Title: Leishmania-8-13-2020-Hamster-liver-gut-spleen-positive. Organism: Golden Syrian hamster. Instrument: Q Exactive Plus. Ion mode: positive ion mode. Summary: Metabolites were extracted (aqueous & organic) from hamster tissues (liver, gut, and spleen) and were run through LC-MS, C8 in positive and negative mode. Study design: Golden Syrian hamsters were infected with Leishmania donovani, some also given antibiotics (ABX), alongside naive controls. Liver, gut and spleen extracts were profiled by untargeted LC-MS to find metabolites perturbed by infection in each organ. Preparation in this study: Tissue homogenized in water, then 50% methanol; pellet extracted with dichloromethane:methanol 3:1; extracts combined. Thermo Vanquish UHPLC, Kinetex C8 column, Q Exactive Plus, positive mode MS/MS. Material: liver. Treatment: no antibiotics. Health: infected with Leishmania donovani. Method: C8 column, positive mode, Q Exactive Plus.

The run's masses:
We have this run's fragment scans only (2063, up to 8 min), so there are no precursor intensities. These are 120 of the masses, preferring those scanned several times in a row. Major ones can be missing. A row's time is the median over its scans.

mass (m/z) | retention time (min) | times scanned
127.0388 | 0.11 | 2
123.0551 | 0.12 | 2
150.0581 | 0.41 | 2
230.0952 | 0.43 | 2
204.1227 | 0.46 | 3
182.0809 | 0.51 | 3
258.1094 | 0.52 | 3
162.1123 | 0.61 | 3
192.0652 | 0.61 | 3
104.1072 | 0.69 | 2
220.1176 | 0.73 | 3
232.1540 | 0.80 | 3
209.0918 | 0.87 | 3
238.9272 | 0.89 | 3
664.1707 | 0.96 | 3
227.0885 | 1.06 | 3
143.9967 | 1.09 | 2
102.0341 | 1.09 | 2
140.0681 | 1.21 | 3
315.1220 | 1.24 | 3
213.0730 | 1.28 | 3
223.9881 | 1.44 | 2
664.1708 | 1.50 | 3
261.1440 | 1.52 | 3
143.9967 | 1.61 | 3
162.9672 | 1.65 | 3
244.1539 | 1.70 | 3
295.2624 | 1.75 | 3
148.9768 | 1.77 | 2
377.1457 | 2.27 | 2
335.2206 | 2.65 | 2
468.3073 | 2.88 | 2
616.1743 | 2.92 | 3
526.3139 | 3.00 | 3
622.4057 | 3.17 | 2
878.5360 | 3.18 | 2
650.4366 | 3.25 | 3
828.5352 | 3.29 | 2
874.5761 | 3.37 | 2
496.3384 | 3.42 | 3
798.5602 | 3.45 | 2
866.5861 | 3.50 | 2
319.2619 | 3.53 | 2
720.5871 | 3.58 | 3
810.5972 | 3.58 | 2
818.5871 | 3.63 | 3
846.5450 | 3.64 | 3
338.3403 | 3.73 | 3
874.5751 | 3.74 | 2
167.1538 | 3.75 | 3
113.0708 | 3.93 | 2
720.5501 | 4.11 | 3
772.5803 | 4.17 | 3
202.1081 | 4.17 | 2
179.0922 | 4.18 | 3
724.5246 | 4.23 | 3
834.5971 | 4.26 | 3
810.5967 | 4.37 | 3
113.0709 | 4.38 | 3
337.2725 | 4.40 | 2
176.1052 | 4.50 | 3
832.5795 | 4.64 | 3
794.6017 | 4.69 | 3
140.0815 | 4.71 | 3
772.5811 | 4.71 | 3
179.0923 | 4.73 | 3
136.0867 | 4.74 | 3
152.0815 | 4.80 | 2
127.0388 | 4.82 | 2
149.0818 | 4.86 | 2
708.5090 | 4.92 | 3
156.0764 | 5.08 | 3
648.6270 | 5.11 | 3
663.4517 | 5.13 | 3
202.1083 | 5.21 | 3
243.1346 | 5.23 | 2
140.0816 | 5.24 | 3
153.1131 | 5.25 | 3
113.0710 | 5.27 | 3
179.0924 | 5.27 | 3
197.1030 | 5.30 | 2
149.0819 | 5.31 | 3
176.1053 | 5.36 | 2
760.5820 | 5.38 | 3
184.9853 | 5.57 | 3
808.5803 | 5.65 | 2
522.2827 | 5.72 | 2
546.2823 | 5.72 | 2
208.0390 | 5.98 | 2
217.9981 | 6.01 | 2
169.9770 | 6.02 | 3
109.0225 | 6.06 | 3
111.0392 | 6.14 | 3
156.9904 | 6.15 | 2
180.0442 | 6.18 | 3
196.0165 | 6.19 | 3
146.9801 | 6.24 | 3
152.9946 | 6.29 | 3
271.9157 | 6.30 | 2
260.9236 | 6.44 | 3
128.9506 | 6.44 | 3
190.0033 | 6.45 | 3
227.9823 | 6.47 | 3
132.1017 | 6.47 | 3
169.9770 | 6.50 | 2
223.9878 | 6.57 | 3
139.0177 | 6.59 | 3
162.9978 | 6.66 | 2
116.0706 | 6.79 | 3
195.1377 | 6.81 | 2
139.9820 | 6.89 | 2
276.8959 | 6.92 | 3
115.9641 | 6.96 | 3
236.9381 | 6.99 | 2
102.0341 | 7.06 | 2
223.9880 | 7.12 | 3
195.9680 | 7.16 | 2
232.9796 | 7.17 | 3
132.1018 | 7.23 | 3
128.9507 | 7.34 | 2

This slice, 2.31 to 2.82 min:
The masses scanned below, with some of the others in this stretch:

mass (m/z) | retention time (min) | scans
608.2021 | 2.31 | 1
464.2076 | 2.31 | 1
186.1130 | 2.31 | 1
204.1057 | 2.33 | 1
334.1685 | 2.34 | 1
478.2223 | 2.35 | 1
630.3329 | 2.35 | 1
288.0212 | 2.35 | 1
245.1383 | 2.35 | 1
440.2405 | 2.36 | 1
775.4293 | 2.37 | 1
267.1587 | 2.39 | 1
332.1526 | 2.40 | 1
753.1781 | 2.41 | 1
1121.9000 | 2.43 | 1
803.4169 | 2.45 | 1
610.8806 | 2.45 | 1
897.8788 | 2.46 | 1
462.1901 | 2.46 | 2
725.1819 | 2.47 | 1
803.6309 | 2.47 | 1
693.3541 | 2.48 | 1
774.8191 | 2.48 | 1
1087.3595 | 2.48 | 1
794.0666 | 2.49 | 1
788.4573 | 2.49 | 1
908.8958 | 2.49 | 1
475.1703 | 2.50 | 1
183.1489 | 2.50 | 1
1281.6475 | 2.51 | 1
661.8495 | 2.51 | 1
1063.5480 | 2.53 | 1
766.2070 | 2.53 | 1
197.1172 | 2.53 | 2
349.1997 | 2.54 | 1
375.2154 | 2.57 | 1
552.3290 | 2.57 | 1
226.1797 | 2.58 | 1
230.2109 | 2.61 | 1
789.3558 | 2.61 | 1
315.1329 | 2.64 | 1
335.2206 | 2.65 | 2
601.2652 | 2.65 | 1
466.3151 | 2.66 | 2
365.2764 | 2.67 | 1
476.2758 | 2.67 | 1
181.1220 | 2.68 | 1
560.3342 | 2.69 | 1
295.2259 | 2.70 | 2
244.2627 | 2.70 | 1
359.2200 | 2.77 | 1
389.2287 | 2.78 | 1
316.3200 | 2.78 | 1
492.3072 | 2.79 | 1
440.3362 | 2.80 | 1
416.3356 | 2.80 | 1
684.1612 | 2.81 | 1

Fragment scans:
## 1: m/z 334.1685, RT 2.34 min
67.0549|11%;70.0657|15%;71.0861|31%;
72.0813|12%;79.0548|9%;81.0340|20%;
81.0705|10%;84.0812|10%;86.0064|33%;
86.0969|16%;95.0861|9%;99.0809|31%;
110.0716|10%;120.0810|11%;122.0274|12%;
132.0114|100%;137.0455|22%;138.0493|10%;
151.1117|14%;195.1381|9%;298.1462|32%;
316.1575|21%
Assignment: Ion C15H28NO5S+, likely [M+H]+ of C15H27NO5S; structure open. This scan alone may not settle the call. Estimated probability 0.73.
Chance of each structure for C15H27NO5S [M+H]+: O=C(O)CCCCCCCCCCC(=O)NC(CS)C(=O)O (in silico): 0.10; not listed: 0.90

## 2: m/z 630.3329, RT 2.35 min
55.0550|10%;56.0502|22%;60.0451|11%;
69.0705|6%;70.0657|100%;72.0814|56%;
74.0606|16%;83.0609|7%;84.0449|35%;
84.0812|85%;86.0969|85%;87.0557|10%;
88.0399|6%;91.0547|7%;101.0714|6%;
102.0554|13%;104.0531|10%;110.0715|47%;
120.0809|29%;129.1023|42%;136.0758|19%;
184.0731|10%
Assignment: Small ions: 110.0715 C5H8N3+, 86.0969 C5H12N+, 84.0812 C5H10N+, 72.0814 C4H10N+, 70.0657 C4H8N+.

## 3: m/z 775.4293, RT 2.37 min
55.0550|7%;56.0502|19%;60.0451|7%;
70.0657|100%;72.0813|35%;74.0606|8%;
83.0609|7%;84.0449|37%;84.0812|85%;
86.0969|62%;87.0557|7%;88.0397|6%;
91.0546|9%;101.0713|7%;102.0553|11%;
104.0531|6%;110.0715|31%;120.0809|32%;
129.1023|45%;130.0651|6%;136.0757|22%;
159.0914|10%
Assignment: Ion formula probably C32H59N10O12+. This ion alone may not settle the call. Estimated probability 0.53.

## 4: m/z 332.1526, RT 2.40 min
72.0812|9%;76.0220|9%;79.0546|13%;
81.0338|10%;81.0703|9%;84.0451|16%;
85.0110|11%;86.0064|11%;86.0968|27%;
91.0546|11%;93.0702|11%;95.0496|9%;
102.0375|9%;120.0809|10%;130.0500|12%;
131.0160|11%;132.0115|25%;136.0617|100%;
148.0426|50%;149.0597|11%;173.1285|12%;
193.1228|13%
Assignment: Ion formula probably C15H26NO5S+. This scan alone may not settle the call. Estimated probability 0.76.

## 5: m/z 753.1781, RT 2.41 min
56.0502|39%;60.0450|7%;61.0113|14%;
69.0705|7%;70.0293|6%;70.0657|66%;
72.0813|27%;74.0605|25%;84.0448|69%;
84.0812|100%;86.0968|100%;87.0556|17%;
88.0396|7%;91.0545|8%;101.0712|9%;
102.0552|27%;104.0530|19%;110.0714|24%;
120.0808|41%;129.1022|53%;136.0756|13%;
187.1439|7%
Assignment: Small ions: 120.0808 C8H10N+, 86.0968 C5H12N+, 84.0812 C5H10N+, 84.0448 C4H6NO+, 70.0657 C4H8N+.

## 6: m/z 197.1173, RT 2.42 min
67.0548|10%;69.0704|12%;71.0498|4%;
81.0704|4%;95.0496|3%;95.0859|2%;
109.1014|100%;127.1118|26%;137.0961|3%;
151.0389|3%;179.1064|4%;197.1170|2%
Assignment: Ion formula C11H17O3+; adduct and structure open. Estimated probability 0.98.

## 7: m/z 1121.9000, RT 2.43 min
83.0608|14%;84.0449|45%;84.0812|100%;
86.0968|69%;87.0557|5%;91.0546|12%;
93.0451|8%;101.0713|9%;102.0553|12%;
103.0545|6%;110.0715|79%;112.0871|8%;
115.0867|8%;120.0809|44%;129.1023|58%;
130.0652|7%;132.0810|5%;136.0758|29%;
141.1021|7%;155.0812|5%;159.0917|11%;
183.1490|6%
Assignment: Small ions: 120.0809 C8H10N+, 110.0715 C5H8N3+, 86.0968 C5H12N+, 84.0812 C5H10N+, 84.0449 C4H6NO+.

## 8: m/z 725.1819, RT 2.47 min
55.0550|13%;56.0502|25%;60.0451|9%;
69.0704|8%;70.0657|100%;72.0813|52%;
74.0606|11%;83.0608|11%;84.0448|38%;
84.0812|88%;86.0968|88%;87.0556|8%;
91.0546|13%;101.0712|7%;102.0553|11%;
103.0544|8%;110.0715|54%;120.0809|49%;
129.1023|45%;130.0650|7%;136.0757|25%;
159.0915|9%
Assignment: Candidate ion formulas, none certain: C22H37N4O23+ 0.50; C34H33N2O16+ 0.10. Small ions: 110.0715 C5H8N3+, 86.0968 C5H12N+, 84.0812 C5H10N+, 72.0813 C4H10N+, 70.0657 C4H8N+.

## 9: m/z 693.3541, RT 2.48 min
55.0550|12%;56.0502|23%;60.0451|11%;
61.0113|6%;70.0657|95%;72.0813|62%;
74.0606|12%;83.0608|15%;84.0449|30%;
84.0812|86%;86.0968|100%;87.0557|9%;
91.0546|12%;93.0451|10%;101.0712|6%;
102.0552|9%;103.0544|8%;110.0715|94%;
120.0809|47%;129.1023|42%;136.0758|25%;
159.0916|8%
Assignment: Small ions: 110.0715 C5H8N3+, 86.0968 C5H12N+, 84.0812 C5H10N+, 72.0813 C4H10N+, 70.0657 C4H8N+.

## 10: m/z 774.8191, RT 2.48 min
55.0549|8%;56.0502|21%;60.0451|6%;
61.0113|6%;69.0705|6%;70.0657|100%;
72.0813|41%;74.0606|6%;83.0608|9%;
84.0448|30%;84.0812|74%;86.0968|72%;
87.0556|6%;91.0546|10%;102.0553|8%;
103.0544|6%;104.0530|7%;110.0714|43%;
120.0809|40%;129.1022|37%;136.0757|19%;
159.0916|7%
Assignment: Small ions: 110.0714 C5H8N3+, 86.0968 C5H12N+, 84.0812 C5H10N+, 72.0813 C4H10N+, 70.0657 C4H8N+.

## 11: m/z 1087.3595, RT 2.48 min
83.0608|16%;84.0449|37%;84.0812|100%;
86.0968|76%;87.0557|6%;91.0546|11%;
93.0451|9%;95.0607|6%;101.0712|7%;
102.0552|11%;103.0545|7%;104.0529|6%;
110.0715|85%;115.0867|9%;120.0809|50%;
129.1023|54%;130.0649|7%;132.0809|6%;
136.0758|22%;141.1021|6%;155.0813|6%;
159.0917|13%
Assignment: Small ions: 120.0809 C8H10N+, 110.0715 C5H8N3+, 86.0968 C5H12N+, 84.0812 C5H10N+, 84.0449 C4H6NO+.

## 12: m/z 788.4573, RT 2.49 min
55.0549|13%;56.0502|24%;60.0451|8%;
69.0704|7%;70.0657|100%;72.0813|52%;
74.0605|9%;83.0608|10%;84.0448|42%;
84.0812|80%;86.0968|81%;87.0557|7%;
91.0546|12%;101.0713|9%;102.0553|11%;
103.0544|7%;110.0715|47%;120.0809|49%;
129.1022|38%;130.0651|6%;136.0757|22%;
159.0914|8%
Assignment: Small ions: 120.0809 C8H10N+, 86.0968 C5H12N+, 84.0812 C5H10N+, 72.0813 C4H10N+, 70.0657 C4H8N+.

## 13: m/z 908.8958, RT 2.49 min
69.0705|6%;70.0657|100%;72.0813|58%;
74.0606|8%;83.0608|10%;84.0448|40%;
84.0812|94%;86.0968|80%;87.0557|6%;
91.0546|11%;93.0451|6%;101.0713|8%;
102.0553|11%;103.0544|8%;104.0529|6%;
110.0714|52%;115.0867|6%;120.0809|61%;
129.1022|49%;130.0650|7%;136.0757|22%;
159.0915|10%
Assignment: Small ions: 120.0809 C8H10N+, 86.0968 C5H12N+, 84.0812 C5H10N+, 72.0813 C4H10N+, 70.0657 C4H8N+.

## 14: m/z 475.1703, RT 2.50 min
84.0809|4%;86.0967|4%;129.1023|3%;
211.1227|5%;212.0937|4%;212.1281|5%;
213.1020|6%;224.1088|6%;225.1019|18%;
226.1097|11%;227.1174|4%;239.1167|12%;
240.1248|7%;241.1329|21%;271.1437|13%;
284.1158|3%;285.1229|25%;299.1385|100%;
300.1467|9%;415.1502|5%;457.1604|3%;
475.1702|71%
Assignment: Candidate ion formulas, none certain: C23H27N2O9+ 0.71. The first would be C23H26N2O9 as [M+H]+.

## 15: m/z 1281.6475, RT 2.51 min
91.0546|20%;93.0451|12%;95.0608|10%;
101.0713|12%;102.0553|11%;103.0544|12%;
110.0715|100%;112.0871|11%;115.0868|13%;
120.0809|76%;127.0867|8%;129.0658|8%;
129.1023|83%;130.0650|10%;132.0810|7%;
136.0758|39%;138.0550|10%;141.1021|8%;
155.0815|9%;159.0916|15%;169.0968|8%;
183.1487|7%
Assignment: Small ions: 159.0916 C10H11N2+, 120.0809 C8H10N+, 115.0868 C5H11N2O+, 110.0715 C5H8N3+, 91.0546 C7H7+.

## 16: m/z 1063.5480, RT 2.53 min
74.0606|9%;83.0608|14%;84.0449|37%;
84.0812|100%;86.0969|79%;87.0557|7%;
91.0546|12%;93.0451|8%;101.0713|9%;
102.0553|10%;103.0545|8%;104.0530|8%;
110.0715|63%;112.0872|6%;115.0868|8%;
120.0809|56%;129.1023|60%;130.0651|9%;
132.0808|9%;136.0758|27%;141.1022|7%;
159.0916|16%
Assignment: Small ions: 120.0809 C8H10N+, 110.0715 C5H8N3+, 86.0969 C5H12N+, 84.0812 C5H10N+, 84.0449 C4H6NO+.

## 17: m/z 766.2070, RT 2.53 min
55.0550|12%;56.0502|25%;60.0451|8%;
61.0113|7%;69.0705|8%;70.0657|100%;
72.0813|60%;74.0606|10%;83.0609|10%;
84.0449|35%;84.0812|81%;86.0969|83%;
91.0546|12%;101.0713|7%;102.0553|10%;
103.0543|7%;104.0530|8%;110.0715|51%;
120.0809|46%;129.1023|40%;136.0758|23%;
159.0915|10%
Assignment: Small ions: 110.0715 C5H8N3+, 86.0969 C5H12N+, 84.0812 C5H10N+, 72.0813 C4H10N+, 70.0657 C4H8N+.

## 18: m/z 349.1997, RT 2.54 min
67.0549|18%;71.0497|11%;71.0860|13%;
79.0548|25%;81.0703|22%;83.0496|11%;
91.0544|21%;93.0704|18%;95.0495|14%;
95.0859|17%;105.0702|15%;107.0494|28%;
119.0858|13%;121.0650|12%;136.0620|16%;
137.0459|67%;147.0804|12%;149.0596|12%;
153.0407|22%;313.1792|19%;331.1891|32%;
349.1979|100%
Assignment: Precursor loses 2 H2O to 313.1792. Small ions: 107.0494 C7H7O+, 93.0704 C7H9+, 91.0544 C7H7+, 81.0703 C6H9+, 79.0548 C6H7+.

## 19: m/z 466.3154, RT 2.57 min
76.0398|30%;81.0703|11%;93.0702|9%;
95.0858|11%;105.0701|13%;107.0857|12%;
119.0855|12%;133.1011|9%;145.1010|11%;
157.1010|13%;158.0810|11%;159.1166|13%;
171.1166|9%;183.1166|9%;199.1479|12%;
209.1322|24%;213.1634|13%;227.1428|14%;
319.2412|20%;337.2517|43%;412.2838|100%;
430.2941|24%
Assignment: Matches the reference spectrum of glycocholic acid. Formula C26H43NO6, ion [M+H]+, structure CC(CCC(=O)NCC(=O)O)C1CCC2C3C(O)CC4CC(O)CCC4(C)C3CC(O)C12C.

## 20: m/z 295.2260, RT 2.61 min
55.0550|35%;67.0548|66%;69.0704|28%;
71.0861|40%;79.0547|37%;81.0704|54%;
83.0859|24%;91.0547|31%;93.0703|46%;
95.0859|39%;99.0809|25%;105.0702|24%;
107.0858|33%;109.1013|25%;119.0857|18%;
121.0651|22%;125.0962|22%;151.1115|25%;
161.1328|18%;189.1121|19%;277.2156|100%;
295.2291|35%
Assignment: Ion formula C18H31O3+; adduct and structure open. Estimated probability 1.00.

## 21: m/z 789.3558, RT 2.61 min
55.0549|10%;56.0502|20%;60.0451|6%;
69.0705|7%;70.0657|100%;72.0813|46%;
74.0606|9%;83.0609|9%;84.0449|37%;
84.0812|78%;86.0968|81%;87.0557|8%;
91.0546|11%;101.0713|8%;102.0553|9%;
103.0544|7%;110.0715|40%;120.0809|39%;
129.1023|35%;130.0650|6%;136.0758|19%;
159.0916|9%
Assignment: Small ions: 110.0715 C5H8N3+, 86.0968 C5H12N+, 84.0812 C5H10N+, 72.0813 C4H10N+, 70.0657 C4H8N+.

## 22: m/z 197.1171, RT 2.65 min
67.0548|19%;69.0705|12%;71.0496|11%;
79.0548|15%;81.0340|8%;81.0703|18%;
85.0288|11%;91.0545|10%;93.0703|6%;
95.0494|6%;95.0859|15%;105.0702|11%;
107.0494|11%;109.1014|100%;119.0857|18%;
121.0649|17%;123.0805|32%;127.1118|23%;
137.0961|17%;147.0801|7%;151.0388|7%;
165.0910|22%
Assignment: Ion formula C11H17O3+; adduct and structure open. This scan alone may not settle the call. Estimated probability 0.97.

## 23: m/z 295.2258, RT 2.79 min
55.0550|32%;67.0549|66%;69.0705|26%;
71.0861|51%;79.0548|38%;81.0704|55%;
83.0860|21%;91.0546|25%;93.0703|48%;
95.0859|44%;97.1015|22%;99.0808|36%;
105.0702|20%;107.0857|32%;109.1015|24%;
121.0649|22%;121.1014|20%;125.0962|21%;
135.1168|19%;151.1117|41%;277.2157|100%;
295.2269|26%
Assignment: Ion formula C18H31O3+; adduct and structure open. Estimated probability 1.00.

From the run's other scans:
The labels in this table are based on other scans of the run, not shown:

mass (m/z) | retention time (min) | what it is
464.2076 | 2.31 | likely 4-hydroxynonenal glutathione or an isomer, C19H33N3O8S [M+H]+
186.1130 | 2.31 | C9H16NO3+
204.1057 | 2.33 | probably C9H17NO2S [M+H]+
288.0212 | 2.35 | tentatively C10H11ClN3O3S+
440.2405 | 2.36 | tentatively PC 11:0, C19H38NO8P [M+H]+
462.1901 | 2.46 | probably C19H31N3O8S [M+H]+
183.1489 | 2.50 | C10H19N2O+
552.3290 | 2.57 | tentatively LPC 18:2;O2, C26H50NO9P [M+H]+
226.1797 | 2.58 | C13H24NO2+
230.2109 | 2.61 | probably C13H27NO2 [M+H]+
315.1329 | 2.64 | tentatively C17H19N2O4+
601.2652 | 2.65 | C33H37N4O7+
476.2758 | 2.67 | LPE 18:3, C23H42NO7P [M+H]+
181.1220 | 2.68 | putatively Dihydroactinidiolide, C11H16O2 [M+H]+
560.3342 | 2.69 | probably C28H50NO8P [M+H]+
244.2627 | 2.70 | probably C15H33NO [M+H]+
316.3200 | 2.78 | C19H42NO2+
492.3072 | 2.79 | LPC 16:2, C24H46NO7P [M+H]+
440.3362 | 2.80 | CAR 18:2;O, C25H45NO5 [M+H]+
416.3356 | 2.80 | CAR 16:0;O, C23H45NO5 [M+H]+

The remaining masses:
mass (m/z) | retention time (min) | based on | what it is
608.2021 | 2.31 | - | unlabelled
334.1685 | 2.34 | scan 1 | probably C15H27NO5S [M+H]+
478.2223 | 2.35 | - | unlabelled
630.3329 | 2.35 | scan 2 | unlabelled
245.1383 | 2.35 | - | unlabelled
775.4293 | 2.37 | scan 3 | tentatively C32H59N10O12+
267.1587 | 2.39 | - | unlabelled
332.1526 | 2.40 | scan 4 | tentatively C15H26NO5S+
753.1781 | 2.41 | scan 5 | unlabelled
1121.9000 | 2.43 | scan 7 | unlabelled
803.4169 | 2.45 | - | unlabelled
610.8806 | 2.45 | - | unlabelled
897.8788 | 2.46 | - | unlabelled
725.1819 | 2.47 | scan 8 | unlabelled
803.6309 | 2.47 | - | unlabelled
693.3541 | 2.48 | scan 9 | unlabelled
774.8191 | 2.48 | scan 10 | unlabelled
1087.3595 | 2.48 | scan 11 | unlabelled
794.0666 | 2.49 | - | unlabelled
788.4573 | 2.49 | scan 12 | unlabelled
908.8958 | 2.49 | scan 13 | unlabelled
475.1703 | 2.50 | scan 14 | unlabelled
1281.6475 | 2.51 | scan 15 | unlabelled
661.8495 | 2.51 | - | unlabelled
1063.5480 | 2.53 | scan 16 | unlabelled
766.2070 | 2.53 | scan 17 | unlabelled
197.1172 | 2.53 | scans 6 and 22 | C11H17O3+
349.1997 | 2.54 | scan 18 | unlabelled
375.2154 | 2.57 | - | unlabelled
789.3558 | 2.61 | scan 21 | unlabelled
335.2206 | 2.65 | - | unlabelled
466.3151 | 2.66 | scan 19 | putatively glycocholic acid, C26H43NO6 [M+H]+
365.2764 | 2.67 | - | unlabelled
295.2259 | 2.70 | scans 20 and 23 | C18H31O3+
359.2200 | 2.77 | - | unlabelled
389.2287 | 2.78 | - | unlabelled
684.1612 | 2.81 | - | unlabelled